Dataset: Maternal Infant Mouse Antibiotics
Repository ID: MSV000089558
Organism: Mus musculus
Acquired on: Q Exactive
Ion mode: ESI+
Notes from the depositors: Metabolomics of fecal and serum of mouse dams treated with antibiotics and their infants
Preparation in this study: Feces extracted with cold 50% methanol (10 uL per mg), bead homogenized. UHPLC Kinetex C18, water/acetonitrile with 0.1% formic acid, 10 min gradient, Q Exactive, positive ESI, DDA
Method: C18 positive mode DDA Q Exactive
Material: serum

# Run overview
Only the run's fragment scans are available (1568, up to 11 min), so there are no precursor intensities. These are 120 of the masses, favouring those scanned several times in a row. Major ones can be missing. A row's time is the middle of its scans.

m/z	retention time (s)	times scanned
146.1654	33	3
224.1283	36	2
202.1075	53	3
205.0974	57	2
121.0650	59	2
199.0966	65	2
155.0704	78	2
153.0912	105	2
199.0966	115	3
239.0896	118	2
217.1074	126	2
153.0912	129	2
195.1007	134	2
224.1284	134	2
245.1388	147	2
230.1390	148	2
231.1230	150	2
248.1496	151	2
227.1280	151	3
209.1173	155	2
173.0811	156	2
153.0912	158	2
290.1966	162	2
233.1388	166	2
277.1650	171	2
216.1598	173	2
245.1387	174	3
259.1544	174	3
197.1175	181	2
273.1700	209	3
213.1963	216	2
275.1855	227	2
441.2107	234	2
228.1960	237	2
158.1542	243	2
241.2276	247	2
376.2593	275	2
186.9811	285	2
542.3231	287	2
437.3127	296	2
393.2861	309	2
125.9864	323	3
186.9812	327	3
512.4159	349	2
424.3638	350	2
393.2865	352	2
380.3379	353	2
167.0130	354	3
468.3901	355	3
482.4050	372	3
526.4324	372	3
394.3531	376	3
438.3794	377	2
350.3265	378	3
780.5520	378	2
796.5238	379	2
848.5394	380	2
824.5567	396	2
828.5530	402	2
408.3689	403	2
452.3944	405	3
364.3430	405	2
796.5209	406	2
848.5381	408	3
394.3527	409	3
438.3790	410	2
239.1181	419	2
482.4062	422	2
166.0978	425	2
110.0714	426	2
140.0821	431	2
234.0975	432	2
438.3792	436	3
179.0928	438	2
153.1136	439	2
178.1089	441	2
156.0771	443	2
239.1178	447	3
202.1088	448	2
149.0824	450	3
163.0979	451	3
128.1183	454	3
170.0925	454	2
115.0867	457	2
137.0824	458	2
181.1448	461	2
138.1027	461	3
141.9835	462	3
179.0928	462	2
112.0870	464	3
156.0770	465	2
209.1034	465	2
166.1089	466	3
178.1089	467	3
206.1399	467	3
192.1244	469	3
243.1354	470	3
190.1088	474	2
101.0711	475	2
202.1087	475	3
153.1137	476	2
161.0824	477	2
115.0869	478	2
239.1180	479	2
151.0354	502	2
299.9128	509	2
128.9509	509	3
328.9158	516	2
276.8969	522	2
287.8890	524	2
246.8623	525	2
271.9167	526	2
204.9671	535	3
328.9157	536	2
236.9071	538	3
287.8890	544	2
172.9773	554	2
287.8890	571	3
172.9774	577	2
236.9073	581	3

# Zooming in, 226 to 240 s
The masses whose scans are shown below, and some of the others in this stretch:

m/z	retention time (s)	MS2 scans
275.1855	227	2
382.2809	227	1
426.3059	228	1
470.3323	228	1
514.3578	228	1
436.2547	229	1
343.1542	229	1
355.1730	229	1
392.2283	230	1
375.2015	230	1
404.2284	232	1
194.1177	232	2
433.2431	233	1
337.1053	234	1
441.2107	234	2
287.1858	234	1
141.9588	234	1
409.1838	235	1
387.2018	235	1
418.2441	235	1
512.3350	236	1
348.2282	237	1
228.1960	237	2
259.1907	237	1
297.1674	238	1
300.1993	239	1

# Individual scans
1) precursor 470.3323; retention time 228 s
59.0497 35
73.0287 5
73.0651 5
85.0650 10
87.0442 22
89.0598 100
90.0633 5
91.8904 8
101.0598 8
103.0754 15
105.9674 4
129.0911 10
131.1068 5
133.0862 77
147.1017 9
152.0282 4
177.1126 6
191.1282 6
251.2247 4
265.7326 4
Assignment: Likely formula C22H44O9 ([M+NH4]+, ion C22H48NO9+).
Structure candidates for C22H44O9 [M+NH4]+, most likely first:
C=CCOCCOCCOCCOCCOCCOCCOCCOCCOC(C)C 16%
not listed 84%
Annotated peaks:
59.0497: C3H7O+
73.0287: C3H5O2+
73.0651: C4H9O+
85.0650: C5H9O+
87.0442: C4H7O2+
89.0598: C4H9O2+
101.0598: C5H9O2+
103.0754: C5H11O2+
129.0911: C7H13O2+
131.1068: C7H15O2+
133.0862: C6H13O3+
147.1017: C7H15O3+
177.1126: C8H17O4+
191.1282: C9H19O4+

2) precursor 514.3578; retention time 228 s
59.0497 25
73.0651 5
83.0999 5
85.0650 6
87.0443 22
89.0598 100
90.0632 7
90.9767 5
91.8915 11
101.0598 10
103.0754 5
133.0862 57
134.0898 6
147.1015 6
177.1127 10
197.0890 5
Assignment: Likely formula C24H48O10 ([M+NH4]+, ion C24H52NO10+).
Annotated peaks:
59.0497: C3H7O+
73.0651: C4H9O+
85.0650: C5H9O+
87.0443: C4H7O2+
89.0598: C4H9O2+
101.0598: C5H9O2+
103.0754: C5H11O2+
133.0862: C6H13O3+
147.1015: C7H15O3+
177.1127: C8H17O4+

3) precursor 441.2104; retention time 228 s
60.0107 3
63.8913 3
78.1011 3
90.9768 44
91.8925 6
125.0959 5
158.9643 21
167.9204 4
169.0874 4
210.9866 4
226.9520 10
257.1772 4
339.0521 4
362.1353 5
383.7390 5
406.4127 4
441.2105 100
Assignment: The ion is C20H34NaO9+. Another ion of the same compound would help confirm this.

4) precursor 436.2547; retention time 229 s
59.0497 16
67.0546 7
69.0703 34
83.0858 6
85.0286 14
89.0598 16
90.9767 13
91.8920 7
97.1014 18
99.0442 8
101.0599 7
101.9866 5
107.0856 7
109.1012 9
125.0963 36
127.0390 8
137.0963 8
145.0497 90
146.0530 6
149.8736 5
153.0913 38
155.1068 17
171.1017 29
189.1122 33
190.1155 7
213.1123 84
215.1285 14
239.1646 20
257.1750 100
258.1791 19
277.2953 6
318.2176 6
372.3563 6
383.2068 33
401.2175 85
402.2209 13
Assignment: Likely formula C20H34O9 ([M+NH4]+, ion C20H38NO9+).
Annotated peaks:
59.0497: C3H7O+
67.0546: C5H7+
69.0703: C5H9+
83.0858: C6H11+
85.0286: C4H5O2+
89.0598: C4H9O2+
97.1014: C7H13+
99.0442: C5H7O2+
101.0599: C5H9O2+
107.0856: C8H11+
109.1012: C8H13+
125.0963: C8H13O+
127.0390: C6H7O3+
137.0963: C9H13O+
145.0497: C6H9O4+
153.0913: C9H13O2+
155.1068: C9H15O2+
171.1017: C9H15O3+
189.1122: C9H17O4+
213.1123: C11H17O4+
215.1285: C11H19O4+
239.1646: C14H23O3+
257.1750: C14H25O4+
383.2068: C20H31O7+ loss of 2 H2O + NH3
401.2175: C20H33O8+ loss of H2O + NH3

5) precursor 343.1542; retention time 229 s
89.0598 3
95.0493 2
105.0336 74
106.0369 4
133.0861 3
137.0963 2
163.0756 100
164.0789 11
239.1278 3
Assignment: [M+H]+ of C20H22O5; best candidate, uncertain: Di(propylene glycol) dibenzoate, CC(COCC(C)OC(=O)c1ccccc1)OC(=O)c1ccccc1. Likely class: Benzene and substituted derivatives.
Structure candidates for C20H22O5 [M+H]+, most likely first:
Di(propylene glycol) dibenzoate, CC(COCC(C)OC(=O)c1ccccc1)OC(=O)c1ccccc1 60%
2-(2-benzoyloxypropoxy)propyl benzoate, CC(COC(=O)c1ccccc1)OCC(C)OC(=O)c1ccccc1 11%
3-(3-benzoyloxypropoxy)propyl benzoate, O=C(OCCCOCCCOC(=O)c1ccccc1)c1ccccc1 10%
2-(1-benzoyloxypropan-2-yloxy)propyl benzoate, CC(COC(=O)c1ccccc1)OC(C)COC(=O)c1ccccc1 9%
not listed 10%
Annotated peaks:
105.0336: C7H5O+
163.0756: C10H11O2+

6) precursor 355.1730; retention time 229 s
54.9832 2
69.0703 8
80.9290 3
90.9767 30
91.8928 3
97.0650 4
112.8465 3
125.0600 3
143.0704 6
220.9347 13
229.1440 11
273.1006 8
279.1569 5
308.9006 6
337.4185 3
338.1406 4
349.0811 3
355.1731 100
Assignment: Best ion formula, uncertain: C16H28NaO7+. Another ion of the same compound would help confirm this.

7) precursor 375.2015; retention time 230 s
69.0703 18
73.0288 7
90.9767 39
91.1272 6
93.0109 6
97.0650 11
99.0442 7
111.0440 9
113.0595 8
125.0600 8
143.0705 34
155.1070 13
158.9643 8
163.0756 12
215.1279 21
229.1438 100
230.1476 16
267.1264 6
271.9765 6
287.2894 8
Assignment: Likely formula C18H30O8 ([M+H]+, ion C18H31O8+).
Annotated peaks:
69.0703: C5H9+
73.0288: C3H5O2+
97.0650: C6H9O+
99.0442: C5H7O2+
111.0440: C6H7O2+
113.0595: C6H9O2+
125.0600: C7H9O2+
143.0705: C7H11O3+
155.1070: C9H15O2+
163.0756: C10H11O2+
215.1279: C11H19O4+
229.1438: C12H21O4+

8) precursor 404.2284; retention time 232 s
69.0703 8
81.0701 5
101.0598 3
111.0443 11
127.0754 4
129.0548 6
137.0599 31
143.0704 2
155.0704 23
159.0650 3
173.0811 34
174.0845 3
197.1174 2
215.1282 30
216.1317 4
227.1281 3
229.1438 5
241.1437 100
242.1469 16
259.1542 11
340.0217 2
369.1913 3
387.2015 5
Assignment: Likely formula C19H30O8 ([M+NH4]+, ion C19H34NO8+).
Structure candidates for C19H30O8 [M+NH4]+, most likely first:
CC1(C)COC(=O)CCCCC(=O)OCCOC(=O)CCCCC(=O)OC1 13%
not listed 87%
Annotated peaks:
69.0703: C5H9+
81.0701: C6H9+
111.0443: C6H7O2+
129.0548: C6H9O3+
137.0599: C8H9O2+
155.0704: C8H11O3+
173.0811: C8H13O4+
215.1282: C11H19O4+
229.1438: C12H21O4+
241.1437: C13H21O4+
259.1542: C13H23O5+
387.2015: C19H31O8+ loss of NH3

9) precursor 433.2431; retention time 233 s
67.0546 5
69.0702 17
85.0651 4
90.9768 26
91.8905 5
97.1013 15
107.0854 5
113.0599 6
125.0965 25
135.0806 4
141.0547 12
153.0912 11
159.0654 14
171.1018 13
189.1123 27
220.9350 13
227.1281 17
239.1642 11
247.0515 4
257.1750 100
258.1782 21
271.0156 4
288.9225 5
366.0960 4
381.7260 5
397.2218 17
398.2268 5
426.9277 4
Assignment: Likely formula C21H36O9 ([M+H]+, ion C21H37O9+).
Annotated peaks:
67.0546: C5H7+
69.0702: C5H9+
97.1013: C7H13+
107.0854: C8H11+
113.0599: C6H9O2+
125.0965: C8H13O+
141.0547: C7H9O3+
153.0912: C9H13O2+
159.0654: C7H11O4+
171.1018: C9H15O3+
189.1123: C9H17O4+
227.1281: C12H19O4+
239.1642: C14H23O3+
257.1750: C14H25O4+
397.2218: C21H33O7+ loss of 2 H2O

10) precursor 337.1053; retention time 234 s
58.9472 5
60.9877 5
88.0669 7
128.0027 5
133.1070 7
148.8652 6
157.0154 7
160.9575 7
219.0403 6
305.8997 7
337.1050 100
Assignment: Best ion formula, uncertain: C18H18NaO5+. This scan alone may not settle the call.

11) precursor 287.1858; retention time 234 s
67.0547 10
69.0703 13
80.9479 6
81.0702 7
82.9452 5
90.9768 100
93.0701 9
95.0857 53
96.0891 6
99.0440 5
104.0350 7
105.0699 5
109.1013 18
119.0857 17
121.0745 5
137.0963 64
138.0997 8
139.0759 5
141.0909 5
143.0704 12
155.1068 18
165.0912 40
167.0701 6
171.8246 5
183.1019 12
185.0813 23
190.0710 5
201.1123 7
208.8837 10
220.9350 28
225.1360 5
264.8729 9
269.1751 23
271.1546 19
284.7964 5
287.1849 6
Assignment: Likely formula C15H26O5 ([M+H]+, ion C15H27O5+).
Annotated peaks:
67.0547: C5H7+
69.0703: C5H9+
81.0702: C6H9+
93.0701: C7H9+
95.0857: C7H11+
99.0440: C5H7O2+
105.0699: C8H9+
109.1013: C8H13+
119.0857: C9H11+
137.0963: C9H13O+
139.0759: C8H11O2+
141.0909: C8H13O2+
143.0704: C7H11O3+
155.1068: C9H15O2+
183.1019: C10H15O3+
185.0813: C9H13O4+
201.1123: C10H17O4+ loss of C5H10O
269.1751: C15H25O4+ loss of H2O
271.1546: C14H23O5+ loss of CH4
287.1849: C15H27O5+ (precursor)

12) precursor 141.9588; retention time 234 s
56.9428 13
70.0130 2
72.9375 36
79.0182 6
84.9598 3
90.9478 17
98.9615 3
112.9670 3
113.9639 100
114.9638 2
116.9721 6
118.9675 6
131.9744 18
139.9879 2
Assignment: Likely inorganic or metal-containing ion.

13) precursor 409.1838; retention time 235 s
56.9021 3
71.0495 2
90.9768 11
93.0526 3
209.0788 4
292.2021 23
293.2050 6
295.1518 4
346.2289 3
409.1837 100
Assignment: Appears at about the same time as scan 8, and the two masses fit one molecule, C19H30O8, as [M+NH4]+ there and [M+Na]+ here. So this ion is probably C19H30NaO8+.
Annotated peaks:
71.0495: C4H7O+
209.0788: C9H14NaO4+
295.1518: C14H24NaO5+
409.1837: C19H30NaO8+ (precursor)

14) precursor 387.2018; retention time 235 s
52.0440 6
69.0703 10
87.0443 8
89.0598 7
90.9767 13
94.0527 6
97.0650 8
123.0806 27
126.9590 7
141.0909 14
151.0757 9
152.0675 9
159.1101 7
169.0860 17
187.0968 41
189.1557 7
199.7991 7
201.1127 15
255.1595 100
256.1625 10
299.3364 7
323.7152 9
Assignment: Elutes with scan 8, and together they fit one molecule, C19H30O8, as [M+NH4]+ there and [M+H]+ here. That would make the ion C19H31O8+.
Annotated peaks:
69.0703: C5H9+
87.0443: C4H7O2+
89.0598: C4H9O2+
97.0650: C6H9O+
123.0806: C8H11O+
141.0909: C8H13O2+
151.0757: C9H11O2+
169.0860: C9H13O3+
187.0968: C9H15O4+
201.1127: C10H17O4+
255.1595: C14H23O4+

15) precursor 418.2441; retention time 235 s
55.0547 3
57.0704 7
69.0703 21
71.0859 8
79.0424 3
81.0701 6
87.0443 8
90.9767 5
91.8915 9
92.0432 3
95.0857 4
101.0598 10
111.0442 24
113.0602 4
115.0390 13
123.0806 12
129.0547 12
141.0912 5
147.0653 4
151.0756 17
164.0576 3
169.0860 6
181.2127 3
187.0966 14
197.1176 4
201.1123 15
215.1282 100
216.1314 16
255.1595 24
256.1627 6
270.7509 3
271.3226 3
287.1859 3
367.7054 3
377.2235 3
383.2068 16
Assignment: Likely (AA-BD)2 cylic, O=C1CCCCC(=O)OCCCCOC(=O)CCCCC(=O)OCCCCO1 or a close isomer (C20H32O8, [M+NH4]+).
Structure candidates for C20H32O8 [M+NH4]+, most likely first:
(AA-BD)2 cylic, O=C1CCCCC(=O)OCCCCOC(=O)CCCCC(=O)OCCCCO1 20%
not listed 80%
Annotated peaks:
57.0704: C4H9+
69.0703: C5H9+
71.0859: C5H11+
81.0701: C6H9+
87.0443: C4H7O2+
101.0598: C5H9O2+
111.0442: C6H7O2+
115.0390: C5H7O3+
123.0806: C8H11O+
129.0547: C6H9O3+
141.0912: C8H13O2+
151.0756: C9H11O2+
169.0860: C9H13O3+
187.0966: C9H15O4+
201.1123: C10H17O4+
215.1282: C11H19O4+
255.1595: C14H23O4+
383.2068: C20H31O7+ loss of H2O + NH3

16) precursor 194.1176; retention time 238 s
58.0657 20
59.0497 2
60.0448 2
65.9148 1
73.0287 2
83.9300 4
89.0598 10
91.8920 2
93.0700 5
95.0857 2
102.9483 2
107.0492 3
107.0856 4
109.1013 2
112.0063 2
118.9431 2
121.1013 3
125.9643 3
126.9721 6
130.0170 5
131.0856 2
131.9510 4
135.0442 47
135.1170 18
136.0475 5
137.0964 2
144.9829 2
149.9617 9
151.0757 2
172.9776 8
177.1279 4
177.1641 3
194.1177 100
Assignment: Best ion formula, uncertain: C11H16NO2+.
Structure candidates for C11H16NO2 [M]+, most likely first:
(3-carboxyphenyl)methyl-trimethylazanium, C[N+](C)(C)Cc1cccc(C(=O)O)c1 36%
(4-carboxyphenyl)methyl-trimethylazanium, C[N+](C)(C)Cc1ccc(C(=O)O)cc1 5%
not listed 59%
Annotated peaks:
58.0657: C3H8N+
59.0497: C3H7O+
93.0700: C7H9+
95.0857: C7H11+ loss of C4H5NO2
107.0492: C7H7O+ loss of C4H9NO
107.0856: C8H11+ loss of C3H5NO2
109.1013: C8H13+ loss of C3H3NO2
121.1013: C9H13+ loss of C2H3NO2
135.0442: C8H7O2+ loss of C3H9N
135.1170: C10H15+ loss of CHNO2
137.0964: C9H13O+ loss of C2H3NO
194.1177: C11H16NO2+ (precursor)

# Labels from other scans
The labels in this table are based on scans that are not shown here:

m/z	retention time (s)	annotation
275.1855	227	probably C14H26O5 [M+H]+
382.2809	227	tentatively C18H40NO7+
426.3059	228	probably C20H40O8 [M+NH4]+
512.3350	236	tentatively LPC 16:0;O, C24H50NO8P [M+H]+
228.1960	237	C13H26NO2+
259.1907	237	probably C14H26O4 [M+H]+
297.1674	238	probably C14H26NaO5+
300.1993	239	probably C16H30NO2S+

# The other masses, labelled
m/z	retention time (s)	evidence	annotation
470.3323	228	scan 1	probably C22H44O9 [M+NH4]+
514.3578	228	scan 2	probably C24H48O10 [M+NH4]+
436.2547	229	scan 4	probably C20H34O9 [M+NH4]+
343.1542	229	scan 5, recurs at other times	tentatively Di(propylene glycol) dibenzoate, C20H22O5 [M+H]+, usually a lab contaminant (perhaps background, or a peak's tail)
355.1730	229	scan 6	tentatively C16H28NaO7+
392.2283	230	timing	probably [M+NH4]+ of the molecule that gives 375.2015 (C18H30O8)
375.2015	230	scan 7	probably C18H30O8 [M+H]+
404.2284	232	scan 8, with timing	probably [M+NH4]+ of the molecule that gives 387.2018 (C19H30O8)
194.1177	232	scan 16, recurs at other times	tentatively C11H16NO2+ (perhaps background, or a peak's tail)
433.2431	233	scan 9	probably C21H36O9 [M+H]+
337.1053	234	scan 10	tentatively C18H18NaO5+
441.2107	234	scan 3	probably C20H34NaO9+
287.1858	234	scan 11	probably C15H26O5 [M+H]+
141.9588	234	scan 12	probably an inorganic or metal-containing ion
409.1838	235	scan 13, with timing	probably [M+Na]+ of the molecule that gives 387.2018 (C19H30O8)
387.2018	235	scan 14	probably C19H30O8 [M+H]+
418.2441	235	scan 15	likely (AA-BD)2 cylic or an isomer, C20H32O8 [M+NH4]+, usually a lab contaminant
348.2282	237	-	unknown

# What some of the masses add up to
- At 230 s, 2 masses probably come from one molecule, C18H30O8: 375.2015 [M+H]+ and 392.2283 [M+NH4]+.
- At 235 s, 3 masses probably come from one molecule, C19H30O8: 387.2018 [M+H]+, 409.1838 [M+Na]+ and 404.2284 [M+NH4]+.